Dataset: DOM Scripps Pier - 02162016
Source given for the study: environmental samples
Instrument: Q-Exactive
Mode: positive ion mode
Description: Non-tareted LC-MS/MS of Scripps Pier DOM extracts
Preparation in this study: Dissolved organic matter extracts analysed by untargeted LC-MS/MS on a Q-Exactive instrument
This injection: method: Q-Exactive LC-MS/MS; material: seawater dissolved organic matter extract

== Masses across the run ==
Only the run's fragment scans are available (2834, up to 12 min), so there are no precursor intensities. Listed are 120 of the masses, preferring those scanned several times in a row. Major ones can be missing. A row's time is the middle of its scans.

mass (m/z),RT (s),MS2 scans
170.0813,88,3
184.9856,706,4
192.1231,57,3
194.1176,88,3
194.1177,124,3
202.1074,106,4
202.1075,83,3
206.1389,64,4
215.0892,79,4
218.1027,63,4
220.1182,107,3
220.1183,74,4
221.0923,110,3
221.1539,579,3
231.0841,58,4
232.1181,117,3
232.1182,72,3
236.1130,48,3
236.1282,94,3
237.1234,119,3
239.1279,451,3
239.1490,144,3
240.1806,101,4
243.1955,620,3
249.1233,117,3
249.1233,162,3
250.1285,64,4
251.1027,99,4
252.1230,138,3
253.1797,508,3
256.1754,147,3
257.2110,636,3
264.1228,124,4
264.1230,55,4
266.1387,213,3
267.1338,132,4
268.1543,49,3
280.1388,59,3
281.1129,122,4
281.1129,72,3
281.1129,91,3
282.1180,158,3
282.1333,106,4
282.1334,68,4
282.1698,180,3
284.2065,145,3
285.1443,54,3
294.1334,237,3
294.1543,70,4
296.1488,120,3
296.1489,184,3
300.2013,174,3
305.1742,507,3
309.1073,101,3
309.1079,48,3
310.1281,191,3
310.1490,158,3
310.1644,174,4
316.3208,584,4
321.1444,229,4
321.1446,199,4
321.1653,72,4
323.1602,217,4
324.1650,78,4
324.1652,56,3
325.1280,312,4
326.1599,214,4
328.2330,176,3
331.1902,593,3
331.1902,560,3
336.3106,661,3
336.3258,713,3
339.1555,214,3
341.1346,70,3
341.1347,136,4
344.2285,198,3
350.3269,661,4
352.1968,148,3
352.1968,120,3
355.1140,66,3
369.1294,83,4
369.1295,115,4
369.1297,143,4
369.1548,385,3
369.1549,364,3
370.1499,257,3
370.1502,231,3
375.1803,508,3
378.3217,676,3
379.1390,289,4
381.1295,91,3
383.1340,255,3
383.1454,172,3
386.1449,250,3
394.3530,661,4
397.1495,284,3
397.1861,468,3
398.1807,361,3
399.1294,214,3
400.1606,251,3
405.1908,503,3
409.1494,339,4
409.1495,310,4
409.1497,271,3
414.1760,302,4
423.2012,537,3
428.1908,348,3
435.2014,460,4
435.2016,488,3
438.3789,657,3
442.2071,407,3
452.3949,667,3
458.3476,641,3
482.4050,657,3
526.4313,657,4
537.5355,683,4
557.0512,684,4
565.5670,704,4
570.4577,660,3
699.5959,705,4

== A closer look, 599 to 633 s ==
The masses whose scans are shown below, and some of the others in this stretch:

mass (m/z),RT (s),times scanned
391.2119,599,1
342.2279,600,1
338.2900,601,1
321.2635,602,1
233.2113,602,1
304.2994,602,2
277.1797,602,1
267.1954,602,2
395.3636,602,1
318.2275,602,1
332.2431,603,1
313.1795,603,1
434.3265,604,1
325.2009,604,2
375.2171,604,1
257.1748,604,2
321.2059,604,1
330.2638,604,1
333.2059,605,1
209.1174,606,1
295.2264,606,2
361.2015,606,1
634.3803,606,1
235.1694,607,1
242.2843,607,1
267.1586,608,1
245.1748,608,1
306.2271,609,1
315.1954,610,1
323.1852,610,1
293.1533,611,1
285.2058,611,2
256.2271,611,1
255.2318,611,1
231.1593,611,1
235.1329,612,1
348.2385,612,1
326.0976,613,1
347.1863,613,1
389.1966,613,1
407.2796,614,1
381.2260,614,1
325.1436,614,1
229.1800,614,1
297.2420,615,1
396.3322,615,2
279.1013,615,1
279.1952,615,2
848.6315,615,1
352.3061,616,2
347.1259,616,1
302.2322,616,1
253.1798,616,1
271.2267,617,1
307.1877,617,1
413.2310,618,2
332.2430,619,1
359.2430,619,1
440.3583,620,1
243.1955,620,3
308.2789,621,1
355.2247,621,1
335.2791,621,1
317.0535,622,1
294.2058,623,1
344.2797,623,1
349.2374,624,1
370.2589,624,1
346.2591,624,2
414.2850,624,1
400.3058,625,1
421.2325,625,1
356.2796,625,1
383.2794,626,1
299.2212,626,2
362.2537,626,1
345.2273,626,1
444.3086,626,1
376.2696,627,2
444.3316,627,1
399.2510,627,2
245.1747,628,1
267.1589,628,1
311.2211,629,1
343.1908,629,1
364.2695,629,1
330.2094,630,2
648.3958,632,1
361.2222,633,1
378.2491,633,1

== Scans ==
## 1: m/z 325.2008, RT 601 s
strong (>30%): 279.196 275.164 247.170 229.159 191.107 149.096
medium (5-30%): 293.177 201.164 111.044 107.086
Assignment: Composition C18H29O5+; not identified further.
Assigned peaks:
107.086 C8H11+
111.044 C6H7O2+
149.096 C10H13O+
191.107 C12H15O2+
201.164 C15H21+
229.159 C16H21O+
247.170 C16H23O2+
275.164 C17H23O3+
279.196 C17H27O3+

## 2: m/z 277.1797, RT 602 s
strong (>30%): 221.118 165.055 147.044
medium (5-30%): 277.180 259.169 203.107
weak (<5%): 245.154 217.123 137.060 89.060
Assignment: Composition C17H25O3+; not identified further.
Assigned peaks:
147.044 C9H7O2+
165.055 C9H9O3+
203.107 C13H15O2+
221.118 C13H17O3+
245.154 C16H21O2+
259.169 C17H23O2+
277.180 precursor

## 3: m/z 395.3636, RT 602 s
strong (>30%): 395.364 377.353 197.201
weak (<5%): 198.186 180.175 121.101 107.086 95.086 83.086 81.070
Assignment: Tentative composition C24H47N2O2+.
Assigned peaks:
81.070 C6H9+
83.086 C6H11+
95.086 C7H11+
107.086 C8H11+
121.101 C9H13+
180.175 C12H22N+
197.201 C12H25N2+
198.186 C12H24NO+
377.353 C24H45N2O+
395.364 precursor

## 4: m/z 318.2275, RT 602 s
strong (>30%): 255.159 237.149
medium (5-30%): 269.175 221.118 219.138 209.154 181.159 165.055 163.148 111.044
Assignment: Ion C16H32NO5+, likely [M+NH4]+ of C16H28O5; structure open.
Assigned peaks:
111.044 C6H7O2+
163.148 C12H19+
165.055 C9H9O3+
181.159 C12H21O+
209.154 C13H21O2+
219.138 C14H19O2+
237.149 C14H21O3+
255.159 C14H23O4+
269.175 C15H25O4+

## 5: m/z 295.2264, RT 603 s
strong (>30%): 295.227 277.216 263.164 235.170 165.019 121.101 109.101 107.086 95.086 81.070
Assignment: Composition C18H31O3+; not identified further.
Assigned peaks:
81.070 C6H9+
95.086 C7H11+
107.086 C8H11+
109.101 C8H13+
121.101 C9H13+
235.170 C15H23O2+
277.216 C18H29O2+
295.227 precursor

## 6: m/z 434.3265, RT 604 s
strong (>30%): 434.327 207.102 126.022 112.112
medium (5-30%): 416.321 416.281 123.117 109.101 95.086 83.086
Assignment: Composition C26H44NO4+; not identified further.
Assigned peaks:
83.086 C6H11+
95.086 C7H11+
109.101 C8H13+
112.112 C7H14N+
123.117 C9H15+
207.102 C12H15O3+
434.327 precursor

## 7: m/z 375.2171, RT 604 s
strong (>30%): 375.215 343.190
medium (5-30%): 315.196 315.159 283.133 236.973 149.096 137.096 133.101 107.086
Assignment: Composition C22H31O5+; not identified further.
Assigned peaks:
107.086 C8H11+
133.101 C10H13+
137.096 C9H13O+
149.096 C10H13O+
315.159 C19H23O4+
315.196 C20H27O3+
343.190 C21H27O4+
375.215 precursor

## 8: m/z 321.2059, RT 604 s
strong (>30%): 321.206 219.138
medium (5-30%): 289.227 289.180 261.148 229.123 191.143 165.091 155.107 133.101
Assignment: Ion C19H29O4+, likely [M+H]+ of C19H28O4; structure open.
Assigned peaks:
133.101 C10H13+
155.107 C9H15O2+
165.091 C10H13O2+
191.143 C13H19O+
219.138 C14H19O2+
261.148 C16H21O3+
289.180 C18H25O3+
321.206 precursor

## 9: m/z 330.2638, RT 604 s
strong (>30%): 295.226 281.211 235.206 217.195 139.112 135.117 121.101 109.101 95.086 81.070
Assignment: Composition C18H36NO4+; not identified further.
Assigned peaks:
81.070 C6H9+
95.086 C7H11+
109.101 C8H13+
121.101 C9H13+
135.117 C10H15+
139.112 C9H15O+
217.195 C16H25+
235.206 C16H27O+
281.211 C17H29O3+
295.226 C18H31O3+

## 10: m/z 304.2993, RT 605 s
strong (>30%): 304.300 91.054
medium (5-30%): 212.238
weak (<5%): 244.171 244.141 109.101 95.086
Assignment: [M]+ of C21H38N: Benzododecinium, CCCCCCCCCCCC[N+](C)(C)Cc1ccccc1, or an isomer much like it. Likely class: Benzene and substituted derivatives.
Assigned peaks:
91.054 C7H7+
212.238 C14H30N+
304.300 precursor

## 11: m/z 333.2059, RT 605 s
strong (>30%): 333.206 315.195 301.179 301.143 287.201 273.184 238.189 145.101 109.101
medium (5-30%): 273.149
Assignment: Composition C20H29O4+; not identified further.
Candidates for C20H28O4 [M+H]+, with the chance of each:
6% Gibberellin A12, C=C1CC23CC1CCC2C1(C)CCCC(C)(C(=O)O)C1C3C(=O)O
6% COC12CCC3(C)C(CCC4C5(C)CCCC43OC5=O)(C1)C(=O)C2
88% none of these
Assigned peaks:
109.101 C8H13+
145.101 C11H13+
273.149 C17H21O3+
273.184 C18H25O2+
287.201 C19H27O2+
301.179 C19H25O3+
315.195 C20H27O3+
333.206 precursor

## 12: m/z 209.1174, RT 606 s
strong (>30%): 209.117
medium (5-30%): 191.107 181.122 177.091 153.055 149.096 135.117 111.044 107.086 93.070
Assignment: Composition C12H17O3+; not identified further.
Assigned peaks:
93.070 C7H9+
107.086 C8H11+
111.044 C6H7O2+
135.117 C10H15+
149.096 C10H13O+
153.055 C8H9O3+
177.091 C11H13O2+
181.122 C11H17O2+
191.107 C12H15O2+
209.117 precursor

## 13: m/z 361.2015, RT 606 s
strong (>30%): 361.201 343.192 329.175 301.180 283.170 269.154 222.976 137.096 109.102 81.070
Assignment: Composition C21H29O5+; not identified further.
Assigned peaks:
81.070 C6H9+
109.102 C8H13+
137.096 C9H13O+
269.154 C18H21O2+
283.170 C19H23O2+
301.180 C19H25O3+
329.175 C20H25O4+
343.192 C21H27O4+
361.201 precursor

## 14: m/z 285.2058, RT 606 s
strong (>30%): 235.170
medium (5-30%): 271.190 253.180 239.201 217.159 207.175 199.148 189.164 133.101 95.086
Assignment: Ion C16H29O4+, likely [M+H]+ of C16H28O4; structure open.
Assigned peaks:
95.086 C7H11+
133.101 C10H13+
189.164 C14H21+
199.148 C15H19+
207.175 C14H23O+
217.159 C15H21O+
235.170 C15H23O2+
239.201 C15H27O2+
253.180 C15H25O3+
271.190 C15H27O4+

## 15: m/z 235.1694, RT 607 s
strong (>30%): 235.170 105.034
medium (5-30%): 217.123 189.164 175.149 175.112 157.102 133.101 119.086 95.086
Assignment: Composition C15H23O2+; not identified further.
Assigned peaks:
95.086 C7H11+
105.034 C7H5O+
119.086 C9H11+
133.101 C10H13+
157.102 C12H13+
175.112 C12H15O+
175.149 C13H19+
189.164 C14H21+
235.170 precursor

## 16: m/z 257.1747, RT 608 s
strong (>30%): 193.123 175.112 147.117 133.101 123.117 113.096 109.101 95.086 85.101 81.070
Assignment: Ion C14H25O4+, likely [M+H]+ of C14H24O4; structure open.
Assigned peaks:
81.070 C6H9+
85.101 C6H13+
95.086 C7H11+
109.101 C8H13+
113.096 C7H13O+
123.117 C9H15+
133.101 C10H13+
147.117 C11H15+
175.112 C12H15O+
193.123 C12H17O2+

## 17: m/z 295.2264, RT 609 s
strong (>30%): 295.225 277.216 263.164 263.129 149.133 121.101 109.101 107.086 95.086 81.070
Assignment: Composition C18H31O3+; not identified further.
Assigned peaks:
81.070 C6H9+
95.086 C7H11+
107.086 C8H11+
109.101 C8H13+
121.101 C9H13+
149.133 C11H17+
277.216 C18H29O2+
295.225 precursor

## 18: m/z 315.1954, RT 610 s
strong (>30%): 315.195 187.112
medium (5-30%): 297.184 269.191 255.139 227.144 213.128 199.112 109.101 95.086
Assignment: Composition C20H27O3+; not identified further. Likely class: Prenol lipids.
Assigned peaks:
95.086 C7H11+
109.101 C8H13+
187.112 C13H15O+
199.112 C14H15O+
213.128 C15H17O+
227.144 C16H19O+
255.139 C17H19O2+
269.191 C19H25O+
297.184 C20H25O2+
315.195 precursor

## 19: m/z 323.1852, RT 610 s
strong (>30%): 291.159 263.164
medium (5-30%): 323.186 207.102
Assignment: Ion C18H27O5+, likely [M+H]+ of C18H26O5; structure open.
Assigned peaks:
207.102 C12H15O3+
263.164 C16H23O3+
291.159 C17H23O4+
323.186 precursor

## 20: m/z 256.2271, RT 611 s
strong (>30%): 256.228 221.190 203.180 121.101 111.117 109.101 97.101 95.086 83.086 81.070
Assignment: Composition C15H30NO2+; not identified further.
Assigned peaks:
81.070 C6H9+
83.086 C6H11+
95.086 C7H11+
97.101 C7H13+
109.101 C8H13+
111.117 C8H15+
121.101 C9H13+
203.180 C15H23+
221.190 C15H25O+
256.228 precursor

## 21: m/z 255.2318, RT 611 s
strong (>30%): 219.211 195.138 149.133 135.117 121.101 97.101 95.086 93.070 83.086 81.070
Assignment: Composition C16H31O2+; not identified further. Likely class: Fatty Acyls.
Assigned peaks:
81.070 C6H9+
83.086 C6H11+
93.070 C7H9+
95.086 C7H11+
97.101 C7H13+
121.101 C9H13+
135.117 C10H15+
219.211 C16H27+

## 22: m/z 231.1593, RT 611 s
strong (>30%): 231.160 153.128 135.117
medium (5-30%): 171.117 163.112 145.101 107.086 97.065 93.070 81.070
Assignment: Composition C12H23O4+; not identified further.
Assigned peaks:
81.070 C6H9+
93.070 C7H9+
97.065 C6H9O+
107.086 C8H11+
135.117 C10H15+
145.101 C11H13+
153.128 C10H17O+
163.112 C11H15O+
231.160 precursor

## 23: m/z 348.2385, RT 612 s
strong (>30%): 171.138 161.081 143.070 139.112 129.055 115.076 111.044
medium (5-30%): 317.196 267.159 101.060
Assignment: Ion C17H34NO6+, likely [M+NH4]+ of C17H30O6; structure open. Likely class: Fatty Acyls.
Assigned peaks:
101.060 C5H9O2+
111.044 C6H7O2+
115.076 C6H11O2+
129.055 C6H9O3+
139.112 C9H15O+
143.070 C7H11O3+
161.081 C7H13O4+
171.138 C10H19O2+
267.159 C15H23O4+
317.196 C16H29O6+

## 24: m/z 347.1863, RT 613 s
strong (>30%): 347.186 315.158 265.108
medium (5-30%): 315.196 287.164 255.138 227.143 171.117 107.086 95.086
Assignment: Tentative composition C20H27O5+.
Assigned peaks:
95.086 C7H11+
107.086 C8H11+
171.117 C13H15+
227.143 C16H19O+
255.138 C17H19O2+
265.108 C14H17O5+
287.164 C18H23O3+
347.186 precursor

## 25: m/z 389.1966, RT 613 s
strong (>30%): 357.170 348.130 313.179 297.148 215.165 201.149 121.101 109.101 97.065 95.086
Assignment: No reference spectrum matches. Formula: undetermined. Losses from the precursor: CH4O to 357.170. Small ions: 121.101 C9H13+, 109.101 C8H13+, 97.065 C6H9O+, 95.086 C7H11+.

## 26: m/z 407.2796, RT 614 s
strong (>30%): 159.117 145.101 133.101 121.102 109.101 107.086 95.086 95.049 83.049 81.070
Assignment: Composition C24H39O5+; not identified further.
Assigned peaks:
81.070 C6H9+
83.049 C5H7O+
95.049 C6H7O+
95.086 C7H11+
107.086 C8H11+
109.101 C8H13+
121.102 C9H13+
133.101 C10H13+
145.101 C11H13+
159.117 C12H15+

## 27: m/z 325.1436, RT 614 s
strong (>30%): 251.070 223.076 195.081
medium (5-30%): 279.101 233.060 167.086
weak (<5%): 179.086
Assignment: Composition C20H21O4+; not identified further.
Assigned peaks:
167.086 C13H11+
179.086 C14H11+
195.081 C14H11O+
223.076 C15H11O2+
251.070 C16H11O3+
279.101 C18H15O3+

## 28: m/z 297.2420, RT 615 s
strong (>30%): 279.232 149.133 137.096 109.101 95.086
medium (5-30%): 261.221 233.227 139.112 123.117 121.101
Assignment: Ion C18H33O3+, likely [M+H]+ of C18H32O3; structure open.
Assigned peaks:
95.086 C7H11+
109.101 C8H13+
121.101 C9H13+
123.117 C9H15+
137.096 C9H13O+
139.112 C9H15O+
149.133 C11H17+
233.227 C17H29+
261.221 C18H29O+
279.232 C18H31O2+

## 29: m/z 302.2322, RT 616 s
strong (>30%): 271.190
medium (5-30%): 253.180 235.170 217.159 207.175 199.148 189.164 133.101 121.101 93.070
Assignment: Composition C16H32NO4+; not identified further.
Assigned peaks:
93.070 C7H9+
121.101 C9H13+
133.101 C10H13+
189.164 C14H21+
199.148 C15H19+
207.175 C14H23O+
217.159 C15H21O+
235.170 C15H23O2+
253.180 C15H25O3+
271.190 C15H27O4+

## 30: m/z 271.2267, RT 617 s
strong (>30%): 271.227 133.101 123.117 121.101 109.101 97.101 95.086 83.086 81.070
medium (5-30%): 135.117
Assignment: Ion C16H31O3+, likely [M+H]+ of C16H30O3; structure open.
Assigned peaks:
81.070 C6H9+
83.086 C6H11+
95.086 C7H11+
97.101 C7H13+
109.101 C8H13+
121.101 C9H13+
123.117 C9H15+
133.101 C10H13+
135.117 C10H15+
271.227 precursor

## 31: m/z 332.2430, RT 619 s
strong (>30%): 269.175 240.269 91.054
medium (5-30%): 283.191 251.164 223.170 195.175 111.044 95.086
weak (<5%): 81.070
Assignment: Composition C17H34NO5+; not identified further.
Assigned peaks:
81.070 C6H9+
91.054 C7H7+
95.086 C7H11+
111.044 C6H7O2+
195.175 C13H23O+
223.170 C14H23O2+
251.164 C15H23O3+
269.175 C15H25O4+
283.191 C16H27O4+

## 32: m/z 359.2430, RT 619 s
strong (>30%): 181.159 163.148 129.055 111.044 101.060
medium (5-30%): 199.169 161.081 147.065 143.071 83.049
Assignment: Ion C19H35O6+, likely [M+H]+ of C19H34O6; structure open. Likely class: Fatty Acyls.
Assigned peaks:
83.049 C5H7O+
101.060 C5H9O2+
111.044 C6H7O2+
129.055 C6H9O3+
143.071 C7H11O3+
147.065 C6H11O4+
161.081 C7H13O4+
163.148 C12H19+
181.159 C12H21O+
199.169 C12H23O2+

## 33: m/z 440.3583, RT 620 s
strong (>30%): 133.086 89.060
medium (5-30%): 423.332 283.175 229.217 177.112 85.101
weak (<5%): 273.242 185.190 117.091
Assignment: Ion C22H50NO7+, likely [M+NH4]+ of C22H46O7; structure open. Likely class: Organooxygen compounds.
Candidates for C22H46O7 [M+NH4]+, with the chance of each:
45% CCCCCCCCCCOCCOCCOCCOCCOCCOCCO
6% CC(C)CCCCCCCOCCOCCOCCOCCOCCOCCO
49% none of these
Assigned peaks:
85.101 C6H13+
89.060 C4H9O2+
133.086 C6H13O3+
177.112 C8H17O4+
229.217 C14H29O2+
283.175 C12H27O7+
423.332 C22H47O7+

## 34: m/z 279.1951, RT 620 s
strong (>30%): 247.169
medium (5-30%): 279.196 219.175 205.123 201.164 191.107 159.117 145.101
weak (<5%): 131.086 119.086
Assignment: Composition C17H27O3+; not identified further.
Assigned peaks:
145.101 C11H13+
159.117 C12H15+
191.107 C12H15O2+
201.164 C15H21+
205.123 C13H17O2+
219.175 C15H23O+
247.169 C16H23O2+
279.196 precursor

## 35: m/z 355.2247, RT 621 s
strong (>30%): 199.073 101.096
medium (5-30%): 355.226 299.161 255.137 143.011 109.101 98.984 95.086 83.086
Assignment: Ion C16H36O6P+, likely [M+H]+ of C16H35O6P; structure open. Likely class: Organic phosphoric acids and derivatives.
Candidates for C16H35O6P [M+H]+, with the chance of each:
22% CCCCOCCOP(=O)(OCCCC)OCCOCCCC (in silico)
78% none of these
Assigned peaks:
83.086 C6H11+
95.086 C7H11+
98.984 H4O4P+
101.096 C6H13O+
109.101 C8H13+
143.011 C2H8O5P+
199.073 C6H16O5P+
299.161 C12H28O6P+
355.226 precursor

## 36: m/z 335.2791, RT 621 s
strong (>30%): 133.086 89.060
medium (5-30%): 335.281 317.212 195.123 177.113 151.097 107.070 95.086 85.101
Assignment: Ion C18H39O5+, likely [M+H]+ of C18H38O5; structure open. Likely class: Organooxygen compounds.
Assigned peaks:
85.101 C6H13+
95.086 C7H11+
107.070 C4H11O3+
151.097 C6H15O4+
195.123 C8H19O5+
335.281 precursor

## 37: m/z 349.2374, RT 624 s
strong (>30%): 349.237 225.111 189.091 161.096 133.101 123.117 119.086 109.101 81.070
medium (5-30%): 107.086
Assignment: Composition C21H33O4+; not identified further.
Assigned peaks:
81.070 C6H9+
107.086 C8H11+
109.101 C8H13+
119.086 C9H11+
123.117 C9H15+
133.101 C10H13+
161.096 C11H13O+
189.091 C12H13O2+
349.237 precursor

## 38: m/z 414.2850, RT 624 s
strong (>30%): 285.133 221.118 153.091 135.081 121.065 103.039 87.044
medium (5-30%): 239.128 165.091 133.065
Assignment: Ion C22H40NO6+, likely [M+NH4]+ of C22H36O6; structure open.
Candidates for C22H36O6 [M+NH4]+, with the chance of each:
11% CC(C)(C)CC(C)(C)c1ccc(OCCOCCOCCOCC(=O)O)cc1 (in silico)
8% 2-[2-[2-[2-(4-octylphenoxy)ethoxy]ethoxy]ethoxy]acetic acid, CCCCCCCCc1ccc(OCCOCCOCCOCC(=O)O)cc1
5% CCCCCC(C)(C)c1ccc(OCCOCCOCCOCC(=O)O)cc1
76% none of these
Assigned peaks:
87.044 C4H7O2+
103.039 C4H7O3+
121.065 C8H9O+
133.065 C9H9O+
135.081 C9H11O+
153.091 C9H13O2+
165.091 C10H13O2+
221.118 C13H17O3+
239.128 C13H19O4+
285.133 C14H21O6+

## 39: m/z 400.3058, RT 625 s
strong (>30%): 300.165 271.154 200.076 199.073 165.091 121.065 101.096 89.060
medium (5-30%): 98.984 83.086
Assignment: Ion C22H42NO5+, likely [M+NH4]+ of C22H38O5; structure open. Likely class: Benzene and substituted derivatives.
Candidates for C22H38O5 [M+NH4]+, with the chance of each:
44% Triton X-45(n=4), CC(C)(C)CC(C)(C)c1ccc(OCCOCCOCCOCCO)cc1
56% none of these
Assigned peaks:
83.086 C6H11+
101.096 C6H13O+
121.065 C8H9O+
165.091 C10H13O2+
271.154 C14H23O5+

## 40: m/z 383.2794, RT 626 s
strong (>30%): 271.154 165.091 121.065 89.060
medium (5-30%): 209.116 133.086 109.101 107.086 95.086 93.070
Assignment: Elutes with scan 39, and the two masses fit one molecule, C22H38O5, as [M+NH4]+ there and [M+H]+ here. Tentatively Triton X-45(n=4), CC(C)(C)CC(C)(C)c1ccc(OCCOCCOCCOCCO)cc1 or a related isomer (C22H38O5, [M+H]+).
Candidates for C22H38O5 [M+H]+, with the chance of each:
29% Triton X-45(n=4), CC(C)(C)CC(C)(C)c1ccc(OCCOCCOCCOCCO)cc1
71% none of these
Assigned peaks:
93.070 C7H9+
95.086 C7H11+
107.086 C8H11+
109.101 C8H13+
121.065 C8H9O+
165.091 C10H13O2+
271.154 C14H23O5+

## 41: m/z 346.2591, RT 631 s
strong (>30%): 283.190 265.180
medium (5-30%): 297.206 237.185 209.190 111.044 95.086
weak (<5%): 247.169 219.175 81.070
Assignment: Ion C18H36NO5+, likely [M+NH4]+ of C18H32O5; structure open.
Assigned peaks:
81.070 C6H9+
95.086 C7H11+
111.044 C6H7O2+
209.190 C14H25O+
219.175 C15H23O+
237.185 C15H25O2+
247.169 C16H23O2+
265.180 C16H25O3+
283.190 C16H27O4+
297.206 C17H29O4+

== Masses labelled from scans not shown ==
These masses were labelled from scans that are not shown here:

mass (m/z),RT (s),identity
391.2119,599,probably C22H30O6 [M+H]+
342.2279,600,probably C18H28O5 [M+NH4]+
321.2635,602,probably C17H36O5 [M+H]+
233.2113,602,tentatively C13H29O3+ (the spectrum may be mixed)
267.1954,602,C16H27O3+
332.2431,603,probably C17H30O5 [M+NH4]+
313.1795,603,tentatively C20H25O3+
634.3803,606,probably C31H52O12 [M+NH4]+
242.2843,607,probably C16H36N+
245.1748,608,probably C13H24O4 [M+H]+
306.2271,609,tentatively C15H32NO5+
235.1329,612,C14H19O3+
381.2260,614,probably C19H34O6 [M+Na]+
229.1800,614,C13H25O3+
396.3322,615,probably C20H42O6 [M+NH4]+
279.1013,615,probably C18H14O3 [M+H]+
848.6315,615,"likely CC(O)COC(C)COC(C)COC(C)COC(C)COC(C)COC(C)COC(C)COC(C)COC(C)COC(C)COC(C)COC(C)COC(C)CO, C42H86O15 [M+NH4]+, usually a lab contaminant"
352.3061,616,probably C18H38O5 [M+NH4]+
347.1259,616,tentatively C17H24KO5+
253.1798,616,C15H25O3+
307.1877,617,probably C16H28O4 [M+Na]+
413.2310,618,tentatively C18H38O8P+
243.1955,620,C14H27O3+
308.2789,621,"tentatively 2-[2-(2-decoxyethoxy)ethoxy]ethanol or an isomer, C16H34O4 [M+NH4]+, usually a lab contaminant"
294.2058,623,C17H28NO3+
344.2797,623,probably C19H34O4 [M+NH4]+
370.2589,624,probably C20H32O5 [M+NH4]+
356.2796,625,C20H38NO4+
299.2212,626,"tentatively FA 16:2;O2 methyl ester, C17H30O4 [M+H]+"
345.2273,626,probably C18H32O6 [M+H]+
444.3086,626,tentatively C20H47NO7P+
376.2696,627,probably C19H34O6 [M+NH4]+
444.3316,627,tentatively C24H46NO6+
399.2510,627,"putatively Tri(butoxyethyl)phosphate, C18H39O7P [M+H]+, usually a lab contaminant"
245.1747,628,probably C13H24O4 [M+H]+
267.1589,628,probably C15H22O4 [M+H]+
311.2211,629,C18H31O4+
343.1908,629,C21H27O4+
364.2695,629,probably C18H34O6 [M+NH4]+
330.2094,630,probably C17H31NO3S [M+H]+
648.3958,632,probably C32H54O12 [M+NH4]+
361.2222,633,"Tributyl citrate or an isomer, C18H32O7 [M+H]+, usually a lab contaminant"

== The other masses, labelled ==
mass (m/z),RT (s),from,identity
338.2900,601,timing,probably [M+NH4]+ of the molecule that gives 321.2635 (C17H36O5)
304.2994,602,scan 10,"Benzododecinium or an isomer, C21H38N [M]+, usually a lab contaminant"
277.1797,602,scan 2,C17H25O3+
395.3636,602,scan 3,tentatively C24H47N2O2+
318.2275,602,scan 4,probably C16H28O5 [M+NH4]+
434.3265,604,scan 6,C26H44NO4+
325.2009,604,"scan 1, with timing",probably [M+H]+ of the molecule that gives 342.2279 (C18H28O5)
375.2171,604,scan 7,C22H31O5+
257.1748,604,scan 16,probably C14H24O4 [M+H]+
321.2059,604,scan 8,probably C19H28O4 [M+H]+
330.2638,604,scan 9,C18H36NO4+
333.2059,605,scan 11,C20H29O4+
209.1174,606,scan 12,C12H17O3+
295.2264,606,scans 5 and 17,C18H31O3+
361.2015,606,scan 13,C21H29O5+
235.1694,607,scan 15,C15H23O2+
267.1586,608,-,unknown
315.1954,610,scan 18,C20H27O3+
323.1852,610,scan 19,probably C18H26O5 [M+H]+
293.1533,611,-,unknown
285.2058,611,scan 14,probably C16H28O4 [M+H]+
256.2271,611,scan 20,C15H30NO2+
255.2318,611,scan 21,C16H31O2+
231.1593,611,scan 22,C12H23O4+
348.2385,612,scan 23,probably C17H30O6 [M+NH4]+
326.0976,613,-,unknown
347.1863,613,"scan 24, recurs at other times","tentatively C20H27O5+ (perhaps background, or a peak's tail)"
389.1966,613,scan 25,unknown
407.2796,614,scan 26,C24H39O5+
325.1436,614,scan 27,C20H21O4+
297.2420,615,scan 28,probably C18H32O3 [M+H]+
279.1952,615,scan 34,C17H27O3+
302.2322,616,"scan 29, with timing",probably [M+NH4]+ of the molecule that gives 307.1877 (C16H28O4)
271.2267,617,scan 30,probably C16H30O3 [M+H]+
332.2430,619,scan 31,C17H34NO5+
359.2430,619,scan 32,probably C19H34O6 [M+H]+
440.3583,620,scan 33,probably C22H46O7 [M+NH4]+
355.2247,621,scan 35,probably C16H35O6P [M+H]+
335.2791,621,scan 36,probably C18H38O5 [M+H]+
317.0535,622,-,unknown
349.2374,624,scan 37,C21H33O4+
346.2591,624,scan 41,probably C18H32O5 [M+NH4]+
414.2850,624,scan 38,probably C22H36O6 [M+NH4]+
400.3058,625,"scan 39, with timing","probably [M+NH4]+ of the molecule that gives 383.2794 (tentatively Triton X-45(n=4) or an isomer), usually a lab contaminant"
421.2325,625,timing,"probably [M+Na]+ of the molecule that gives 399.2510 (putatively Tri(butoxyethyl)phosphate), usually a lab contaminant"
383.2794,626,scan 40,"tentatively Triton X-45(n=4) or an isomer, C22H38O5 [M+H]+, usually a lab contaminant"
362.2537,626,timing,probably [M+NH4]+ of the molecule that gives 345.2273 (C18H32O6)
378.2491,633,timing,"probably [M+NH4]+ of the molecule that gives 361.2222 (Tributyl citrate or an isomer), usually a lab contaminant"

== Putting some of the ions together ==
- At 600 s, 2 masses probably come from one molecule, C18H28O5: 342.2279 [M+NH4]+ and 325.2009 [M+H]+.
- At 602 s, 2 masses probably come from one molecule, C17H36O5: 321.2635 [M+H]+ and 338.2900 [M+NH4]+.
- At 617 s, 2 masses probably come from one molecule, C16H28O4: 307.1877 [M+Na]+ and 302.2322 [M+NH4]+.
- At 626 s, 2 masses probably come from one molecule, tentatively Triton X-45(n=4) or an isomer (C22H38O5), usually a lab contaminant: 383.2794 [M+H]+ and 400.3058 [M+NH4]+.
- At 626 s, 2 masses probably come from one molecule, C18H32O6: 345.2273 [M+H]+ and 362.2537 [M+NH4]+.
- At 627 s, 2 masses probably come from one molecule, putatively Tri(butoxyethyl)phosphate (C18H39O7P), usually a lab contaminant: 399.2510 [M+H]+ and 421.2325 [M+Na]+.
- At 633 s, 2 masses probably come from one molecule, Tributyl citrate or an isomer (C18H32O7), usually a lab contaminant: 361.2222 [M+H]+ and 378.2491 [M+NH4]+.